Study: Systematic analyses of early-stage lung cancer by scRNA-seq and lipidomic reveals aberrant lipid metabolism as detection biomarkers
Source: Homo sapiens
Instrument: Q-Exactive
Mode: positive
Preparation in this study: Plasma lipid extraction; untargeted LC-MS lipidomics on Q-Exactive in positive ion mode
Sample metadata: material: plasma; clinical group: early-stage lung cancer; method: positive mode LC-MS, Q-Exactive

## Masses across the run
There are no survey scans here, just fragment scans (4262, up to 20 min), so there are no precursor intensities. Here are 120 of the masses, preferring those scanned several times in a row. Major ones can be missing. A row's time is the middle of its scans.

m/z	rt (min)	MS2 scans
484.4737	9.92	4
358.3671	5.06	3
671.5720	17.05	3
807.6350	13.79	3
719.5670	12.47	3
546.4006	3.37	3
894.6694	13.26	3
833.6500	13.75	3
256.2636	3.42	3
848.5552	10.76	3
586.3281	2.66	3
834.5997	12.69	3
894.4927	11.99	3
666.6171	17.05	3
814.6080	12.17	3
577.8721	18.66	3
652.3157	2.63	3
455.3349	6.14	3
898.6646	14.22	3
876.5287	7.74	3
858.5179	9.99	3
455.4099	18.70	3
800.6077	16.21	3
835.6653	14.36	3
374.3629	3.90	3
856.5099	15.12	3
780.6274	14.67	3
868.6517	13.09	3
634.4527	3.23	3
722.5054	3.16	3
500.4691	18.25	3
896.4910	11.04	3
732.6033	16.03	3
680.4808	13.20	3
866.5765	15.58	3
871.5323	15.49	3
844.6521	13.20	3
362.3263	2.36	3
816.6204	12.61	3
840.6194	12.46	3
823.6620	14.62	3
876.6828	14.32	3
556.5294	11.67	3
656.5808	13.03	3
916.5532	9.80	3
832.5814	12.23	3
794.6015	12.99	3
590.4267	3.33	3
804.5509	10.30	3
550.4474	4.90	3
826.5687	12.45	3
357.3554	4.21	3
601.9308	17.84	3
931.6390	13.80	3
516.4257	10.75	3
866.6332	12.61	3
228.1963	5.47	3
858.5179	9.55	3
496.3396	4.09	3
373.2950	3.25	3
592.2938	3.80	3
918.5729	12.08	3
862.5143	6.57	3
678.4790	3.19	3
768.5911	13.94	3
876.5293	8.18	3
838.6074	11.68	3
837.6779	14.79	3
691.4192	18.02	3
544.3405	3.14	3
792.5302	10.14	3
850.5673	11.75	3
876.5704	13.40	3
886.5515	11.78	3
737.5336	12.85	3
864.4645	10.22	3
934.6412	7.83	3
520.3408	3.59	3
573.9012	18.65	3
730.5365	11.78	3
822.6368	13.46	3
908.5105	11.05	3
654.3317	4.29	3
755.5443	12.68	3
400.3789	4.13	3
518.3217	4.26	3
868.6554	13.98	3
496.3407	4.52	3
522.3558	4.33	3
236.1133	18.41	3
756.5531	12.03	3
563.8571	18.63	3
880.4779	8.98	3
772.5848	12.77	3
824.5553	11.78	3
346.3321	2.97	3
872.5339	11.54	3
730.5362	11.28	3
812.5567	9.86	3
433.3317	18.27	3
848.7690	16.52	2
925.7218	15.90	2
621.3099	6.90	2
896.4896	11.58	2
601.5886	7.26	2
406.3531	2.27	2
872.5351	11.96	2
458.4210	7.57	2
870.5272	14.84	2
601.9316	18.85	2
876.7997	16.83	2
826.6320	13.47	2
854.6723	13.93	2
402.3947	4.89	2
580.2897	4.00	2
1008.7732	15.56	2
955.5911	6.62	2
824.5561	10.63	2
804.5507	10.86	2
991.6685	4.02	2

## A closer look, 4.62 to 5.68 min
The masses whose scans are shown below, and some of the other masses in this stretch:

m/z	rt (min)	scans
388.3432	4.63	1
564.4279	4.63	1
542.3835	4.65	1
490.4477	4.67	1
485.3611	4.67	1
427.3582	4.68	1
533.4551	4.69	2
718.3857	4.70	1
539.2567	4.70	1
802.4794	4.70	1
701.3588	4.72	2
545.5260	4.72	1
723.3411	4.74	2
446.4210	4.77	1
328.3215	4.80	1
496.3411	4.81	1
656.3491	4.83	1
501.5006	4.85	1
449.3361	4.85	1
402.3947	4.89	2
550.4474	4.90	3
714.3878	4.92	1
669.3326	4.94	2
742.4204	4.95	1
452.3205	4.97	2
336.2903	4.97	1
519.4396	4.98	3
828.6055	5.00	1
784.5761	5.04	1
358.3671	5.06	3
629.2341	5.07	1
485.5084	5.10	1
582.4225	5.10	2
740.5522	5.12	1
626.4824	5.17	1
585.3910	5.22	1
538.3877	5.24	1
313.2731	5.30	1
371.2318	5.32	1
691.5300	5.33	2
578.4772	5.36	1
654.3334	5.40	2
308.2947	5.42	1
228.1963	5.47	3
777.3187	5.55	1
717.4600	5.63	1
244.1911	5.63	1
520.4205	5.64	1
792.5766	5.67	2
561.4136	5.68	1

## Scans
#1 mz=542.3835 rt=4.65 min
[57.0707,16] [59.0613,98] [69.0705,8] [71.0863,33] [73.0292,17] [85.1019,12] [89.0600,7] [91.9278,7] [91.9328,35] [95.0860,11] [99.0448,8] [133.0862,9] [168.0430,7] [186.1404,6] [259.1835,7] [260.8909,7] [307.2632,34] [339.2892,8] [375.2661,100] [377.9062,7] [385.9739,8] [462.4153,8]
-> Fragments with one fitting formula: 95.0860 C7H11+, 89.0600 C4H9O2+, 85.1019 C6H13+, 73.0292 C3H5O2+, 71.0863 C5H11+, 69.0705 C5H9+, 59.0613 C2H7N2+, 57.0707 C4H9+. No formula scored well. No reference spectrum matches.

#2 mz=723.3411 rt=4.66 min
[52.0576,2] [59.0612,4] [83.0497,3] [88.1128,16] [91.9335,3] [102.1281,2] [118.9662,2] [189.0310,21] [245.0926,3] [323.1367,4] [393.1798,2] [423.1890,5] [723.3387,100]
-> C35H58NaO10P2+; most likely C35H58O10P2 as [M+Na]+. No structure assigned. This ion alone may not settle the call. Confidence 0.70.
Peak assignments: m/z 83.0497 C5H7O+; m/z 723.3387 precursor

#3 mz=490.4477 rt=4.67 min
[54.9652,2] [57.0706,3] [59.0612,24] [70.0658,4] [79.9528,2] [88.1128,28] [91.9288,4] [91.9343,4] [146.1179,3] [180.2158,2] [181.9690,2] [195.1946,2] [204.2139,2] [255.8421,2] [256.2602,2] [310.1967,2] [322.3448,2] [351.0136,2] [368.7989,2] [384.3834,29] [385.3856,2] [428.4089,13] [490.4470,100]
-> Fragments with one fitting formula: 88.1128 C5H14N+, 70.0658 C4H8N+, 59.0612 C2H7N2+, 57.0706 C4H9+. No formula scored well. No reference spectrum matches.

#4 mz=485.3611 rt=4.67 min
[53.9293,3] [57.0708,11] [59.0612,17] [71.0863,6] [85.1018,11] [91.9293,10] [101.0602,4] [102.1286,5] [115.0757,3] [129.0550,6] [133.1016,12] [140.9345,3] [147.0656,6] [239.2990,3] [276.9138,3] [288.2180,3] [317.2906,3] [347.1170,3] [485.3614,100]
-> Fragments with one fitting formula: 133.1016 C10H13+, 102.1286 C6H16N+, 85.1018 C6H13+, 71.0863 C5H11+, 59.0612 C2H7N2+, 57.0708 C4H9+. No formula scored well. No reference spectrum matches.

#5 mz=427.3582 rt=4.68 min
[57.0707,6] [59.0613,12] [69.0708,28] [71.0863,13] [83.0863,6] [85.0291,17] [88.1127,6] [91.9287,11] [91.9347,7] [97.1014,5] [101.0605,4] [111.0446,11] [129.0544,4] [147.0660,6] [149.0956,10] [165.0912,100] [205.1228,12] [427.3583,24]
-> C29H47O2+; most likely C29H46O2 as [M+H]+. No structure assigned. A better scan would help confirm this. Confidence 0.78.
Peak assignments: m/z 57.0707 C4H9+; m/z 69.0708 C5H9+; m/z 71.0863 C5H11+; m/z 83.0863 C6H11+; m/z 85.0291 C4H5O2+; m/z 97.1014 C7H13+; m/z 101.0605 C5H9O2+; m/z 111.0446 C6H7O2+; m/z 149.0956 C10H13O+; m/z 165.0912 C10H13O2+; m/z 205.1228 C13H17O2+; m/z 427.3583 precursor
Candidates for C29H46O2 [M+H]+, with the chance of each: CC(C)=CCCC(C)=CCCC(C)CCCC1(C)CCc2c(C)c(O)c(C)c(C)c2O1: 0.44; none of these: 0.56

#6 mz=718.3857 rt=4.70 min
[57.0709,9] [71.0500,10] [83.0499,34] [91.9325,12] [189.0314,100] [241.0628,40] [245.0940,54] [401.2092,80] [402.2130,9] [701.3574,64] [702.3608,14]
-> Elutes with scan 2, and together they fit one molecule, C35H58O10P2, as [M+Na]+ there and [M+NH4]+ here. So this ion is probably C35H62NO10P2+.
Peak assignments: m/z 57.0709 C4H9+; m/z 71.0500 C4H7O+; m/z 83.0499 C5H7O+; m/z 189.0314 C7H10O4P+; m/z 241.0628 C11H14O4P+; m/z 245.0940 C11H18O4P+; m/z 401.2092 C20H34O6P+; m/z 701.3574 C35H59O10P2+ loss of NH3
Candidates for C35H58O10P2 [M+NH4]+, with the chance of each: COP(=O)(OCC(CO)(CO)COP(=O)(OC)Oc1ccc(C(C)(C)C)cc1C(C)(C)C)Oc1ccc(C(C)(C)C)cc1C(C)(C)C (in silico): 0.13; none of these: 0.87

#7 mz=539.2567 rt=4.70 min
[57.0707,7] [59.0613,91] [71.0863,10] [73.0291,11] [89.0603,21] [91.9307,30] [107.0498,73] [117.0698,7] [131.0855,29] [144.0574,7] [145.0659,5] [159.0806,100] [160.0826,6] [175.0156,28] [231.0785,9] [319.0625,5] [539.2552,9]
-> Fragments with one fitting formula: 131.0855 C10H11+, 117.0698 C9H9+, 89.0603 C4H9O2+, 73.0291 C3H5O2+, 71.0863 C5H11+, 59.0613 C2H7N2+, 57.0707 C4H9+. Candidate ion formulas, none certain: C21H39N4O12+, score 0.09. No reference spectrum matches.

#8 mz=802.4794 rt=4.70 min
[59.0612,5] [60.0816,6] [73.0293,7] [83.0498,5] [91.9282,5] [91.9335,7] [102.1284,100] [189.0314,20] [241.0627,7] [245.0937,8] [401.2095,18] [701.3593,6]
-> Fragments with one fitting formula: 102.1284 C6H16N+, 73.0293 C3H5O2+, 60.0816 C3H10N+, 59.0612 C2H7N2+. No formula scored well. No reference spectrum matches.

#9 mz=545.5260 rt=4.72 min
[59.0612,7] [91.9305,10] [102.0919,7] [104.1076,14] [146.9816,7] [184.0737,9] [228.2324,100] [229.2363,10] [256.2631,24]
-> Fragments with one fitting formula: 104.1076 C5H14NO+, 59.0612 C2H7N2+. Candidate ion formulas, none certain: C32H69N2O4+, score 0.15. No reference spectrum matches.

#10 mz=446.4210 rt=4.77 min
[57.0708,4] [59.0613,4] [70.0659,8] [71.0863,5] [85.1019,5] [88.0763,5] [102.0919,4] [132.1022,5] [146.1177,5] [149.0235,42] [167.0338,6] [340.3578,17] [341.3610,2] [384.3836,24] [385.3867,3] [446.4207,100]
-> Ion formula probably C26H56NO4+. Confidence 0.61.
Peak assignments: m/z 57.0708 C4H9+; m/z 70.0659 C4H8N+; m/z 71.0863 C5H11+; m/z 85.1019 C6H13+; m/z 88.0763 C4H10NO+; m/z 102.0919 C5H12NO+; m/z 132.1022 C6H14NO2+; m/z 146.1177 C7H16NO2+; m/z 340.3578 C22H46NO+; m/z 384.3836 C24H50NO2+ loss of C2H6O2; m/z 446.4207 precursor

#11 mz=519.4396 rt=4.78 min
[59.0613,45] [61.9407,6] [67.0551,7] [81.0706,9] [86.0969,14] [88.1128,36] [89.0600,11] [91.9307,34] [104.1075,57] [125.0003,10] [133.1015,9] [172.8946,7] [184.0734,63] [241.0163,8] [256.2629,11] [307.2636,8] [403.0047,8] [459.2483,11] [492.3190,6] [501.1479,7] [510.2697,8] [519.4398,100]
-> Fragments with one fitting formula: 133.1015 C10H13+, 104.1075 C5H14NO+, 89.0600 C4H9O2+, 88.1128 C5H14N+, 86.0969 C5H12N+, 81.0706 C6H9+, 67.0551 C5H7+, 59.0613 C2H7N2+. No formula scored well. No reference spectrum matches.

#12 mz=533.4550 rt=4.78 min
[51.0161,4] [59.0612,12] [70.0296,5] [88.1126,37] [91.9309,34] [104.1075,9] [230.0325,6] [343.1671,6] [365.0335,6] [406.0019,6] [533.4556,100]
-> The ion is C32H62NaO4+. This ion alone may not settle the call.

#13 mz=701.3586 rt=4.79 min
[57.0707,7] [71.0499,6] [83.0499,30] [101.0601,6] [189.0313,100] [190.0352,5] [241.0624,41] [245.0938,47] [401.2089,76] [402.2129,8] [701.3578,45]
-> Elutes with scan 2, and the two masses fit one molecule, C35H58O10P2, as [M+Na]+ there and [M+H]+ here. The ion is then C35H59O10P2+.
Peak assignments: m/z 57.0707 C4H9+; m/z 71.0499 C4H7O+; m/z 83.0499 C5H7O+; m/z 101.0601 C5H9O2+; m/z 189.0313 C7H10O4P+; m/z 241.0624 C11H14O4P+; m/z 245.0938 C11H18O4P+; m/z 401.2089 C20H34O6P+; m/z 701.3578 precursor
Candidates for C35H58O10P2 [M+H]+, with the chance of each: COP(=O)(OCC(CO)(CO)COP(=O)(OC)Oc1ccc(C(C)(C)C)cc1C(C)(C)C)Oc1ccc(C(C)(C)C)cc1C(C)(C)C (in silico): 0.14; none of these: 0.86

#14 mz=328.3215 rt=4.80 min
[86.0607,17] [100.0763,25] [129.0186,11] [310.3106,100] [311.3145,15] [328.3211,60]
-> C20H42NO2+; most likely C20H41NO2 as [M+H]+. No structure assigned. Confidence 0.87.
Peak assignments: m/z 86.0607 C4H8NO+; m/z 100.0763 C5H10NO+; m/z 310.3106 C20H40NO+ loss of H2O; m/z 328.3211 precursor

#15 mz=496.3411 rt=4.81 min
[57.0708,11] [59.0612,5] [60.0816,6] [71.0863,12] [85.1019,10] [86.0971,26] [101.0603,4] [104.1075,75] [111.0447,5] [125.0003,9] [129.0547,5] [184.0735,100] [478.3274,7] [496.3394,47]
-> Lipid: LPC 16:0 (C24H50NO7P, [M+H]+). The spectrum gives chain length, not branching or attachment site.
Peak assignments: m/z 57.0708 C4H9+; m/z 60.0816 C3H10N+; m/z 71.0863 C5H11+; m/z 85.1019 C6H13+; m/z 86.0971 C5H12N+; m/z 101.0603 C5H9O2+; m/z 104.1075 C5H14NO+; m/z 111.0447 C6H7O2+; m/z 125.0003 C2H6O4P+; m/z 129.0547 C6H9O3+; m/z 184.0735 C5H15NO4P+; m/z 478.3274 C24H49NO6P+ loss of H2O; m/z 496.3394 precursor

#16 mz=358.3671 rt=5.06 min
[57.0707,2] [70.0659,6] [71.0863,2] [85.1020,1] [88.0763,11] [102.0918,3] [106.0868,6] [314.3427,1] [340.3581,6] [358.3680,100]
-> The ion is C22H48NO2+. Confidence 1.00.
Peak assignments: m/z 57.0707 C4H9+; m/z 71.0863 C5H11+; m/z 85.1020 C6H13+; m/z 314.3427 C20H44NO+ loss of C2H4O; m/z 340.3581 C22H46NO+ loss of H2O; m/z 358.3680 precursor

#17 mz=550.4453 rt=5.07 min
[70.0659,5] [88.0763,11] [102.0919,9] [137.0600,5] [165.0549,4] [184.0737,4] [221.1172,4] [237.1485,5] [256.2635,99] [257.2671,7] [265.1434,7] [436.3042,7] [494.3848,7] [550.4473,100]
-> Ion C33H60NO5+; neutral C33H59NO5, RDBE 5; structure open.
Peak assignments: m/z 70.0659 C4H8N+; m/z 88.0763 C4H10NO+; m/z 102.0919 C5H12NO+; m/z 137.0600 C8H9O2+; m/z 165.0549 C9H9O3+; m/z 221.1172 C13H17O3+; m/z 237.1485 C14H21O3+; m/z 256.2635 C16H34NO+; m/z 265.1434 C15H21O4+; m/z 436.3042 C25H42NO5+; m/z 494.3848 C29H52NO5+ loss of C4H8; m/z 550.4473 precursor

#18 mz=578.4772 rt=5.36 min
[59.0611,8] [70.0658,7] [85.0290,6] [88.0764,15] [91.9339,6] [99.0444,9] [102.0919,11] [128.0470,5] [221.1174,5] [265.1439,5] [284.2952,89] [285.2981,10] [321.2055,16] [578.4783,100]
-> Ion C35H64NO5+; neutral C35H63NO5, RDBE 5; structure open.
Peak assignments: m/z 70.0658 C4H8N+; m/z 85.0290 C4H5O2+; m/z 88.0764 C4H10NO+; m/z 99.0444 C5H7O2+; m/z 102.0919 C5H12NO+; m/z 221.1174 C13H17O3+; m/z 265.1439 C15H21O4+; m/z 284.2952 C18H38NO+; m/z 321.2055 C19H29O4+; m/z 578.4783 precursor

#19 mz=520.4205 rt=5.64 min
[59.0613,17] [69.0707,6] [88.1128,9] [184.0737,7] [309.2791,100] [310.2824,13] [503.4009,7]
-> C28H58NO7+; most likely C28H54O7 as [M+NH4]+. No structure assigned. Much of the strong signal is not assigned to this ion.

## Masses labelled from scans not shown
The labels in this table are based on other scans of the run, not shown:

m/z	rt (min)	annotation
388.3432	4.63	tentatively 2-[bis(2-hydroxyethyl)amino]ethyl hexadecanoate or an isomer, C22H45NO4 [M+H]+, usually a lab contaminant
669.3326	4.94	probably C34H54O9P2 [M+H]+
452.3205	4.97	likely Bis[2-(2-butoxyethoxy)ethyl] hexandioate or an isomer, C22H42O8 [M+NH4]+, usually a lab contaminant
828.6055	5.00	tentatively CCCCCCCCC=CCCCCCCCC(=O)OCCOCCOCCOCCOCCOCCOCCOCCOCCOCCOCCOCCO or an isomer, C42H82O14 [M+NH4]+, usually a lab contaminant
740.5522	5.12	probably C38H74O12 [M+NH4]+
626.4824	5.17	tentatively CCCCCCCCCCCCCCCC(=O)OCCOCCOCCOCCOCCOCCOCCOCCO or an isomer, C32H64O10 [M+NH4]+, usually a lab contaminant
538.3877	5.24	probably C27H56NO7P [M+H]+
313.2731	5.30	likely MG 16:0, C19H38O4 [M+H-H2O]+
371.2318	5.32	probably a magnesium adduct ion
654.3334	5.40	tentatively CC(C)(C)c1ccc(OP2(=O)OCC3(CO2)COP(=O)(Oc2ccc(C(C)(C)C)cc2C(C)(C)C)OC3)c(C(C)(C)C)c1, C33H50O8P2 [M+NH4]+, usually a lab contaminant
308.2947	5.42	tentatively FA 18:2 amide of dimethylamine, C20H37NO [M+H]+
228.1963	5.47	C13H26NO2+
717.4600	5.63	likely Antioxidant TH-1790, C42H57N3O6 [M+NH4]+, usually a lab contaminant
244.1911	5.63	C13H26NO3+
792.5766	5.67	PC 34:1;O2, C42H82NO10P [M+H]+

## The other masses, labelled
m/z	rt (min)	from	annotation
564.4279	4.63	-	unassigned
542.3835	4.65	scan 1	unassigned
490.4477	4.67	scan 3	unassigned
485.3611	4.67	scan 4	unassigned
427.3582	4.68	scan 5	probably C29H46O2 [M+H]+
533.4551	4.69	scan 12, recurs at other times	probably C32H62NaO4+ (perhaps background, or a peak's tail)
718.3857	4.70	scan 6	probably C35H58O10P2 [M+NH4]+
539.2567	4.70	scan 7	unassigned
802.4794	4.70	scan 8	unassigned
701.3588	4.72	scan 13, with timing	probably [M+H]+ of the molecule that gives 718.3857 (C35H58O10P2)
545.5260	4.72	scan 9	unassigned
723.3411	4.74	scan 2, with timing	probably [M+Na]+ of the molecule that gives 718.3857 (C35H58O10P2)
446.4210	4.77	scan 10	tentatively C26H56NO4+
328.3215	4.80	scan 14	probably C20H41NO2 [M+H]+
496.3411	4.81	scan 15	LPC 16:0, C24H50NO7P [M+H]+
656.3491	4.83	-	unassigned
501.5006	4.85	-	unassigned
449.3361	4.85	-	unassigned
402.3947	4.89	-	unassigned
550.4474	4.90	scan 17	C33H60NO5+
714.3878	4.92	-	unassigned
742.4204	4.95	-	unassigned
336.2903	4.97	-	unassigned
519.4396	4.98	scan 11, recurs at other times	unassigned (perhaps background, or a peak's tail)
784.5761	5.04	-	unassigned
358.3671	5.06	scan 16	C22H48NO2+
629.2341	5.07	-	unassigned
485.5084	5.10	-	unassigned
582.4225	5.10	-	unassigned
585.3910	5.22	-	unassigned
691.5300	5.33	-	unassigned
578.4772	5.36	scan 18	C35H64NO5+
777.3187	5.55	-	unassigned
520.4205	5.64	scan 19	probably C28H54O7 [M+NH4]+ (the spectrum may be mixed)
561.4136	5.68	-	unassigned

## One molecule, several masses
- At 4.70 min, 3 masses probably come from one molecule, C35H58O10P2: 718.3857 [M+NH4]+, 701.3588 [M+H]+ and 723.3411 [M+Na]+.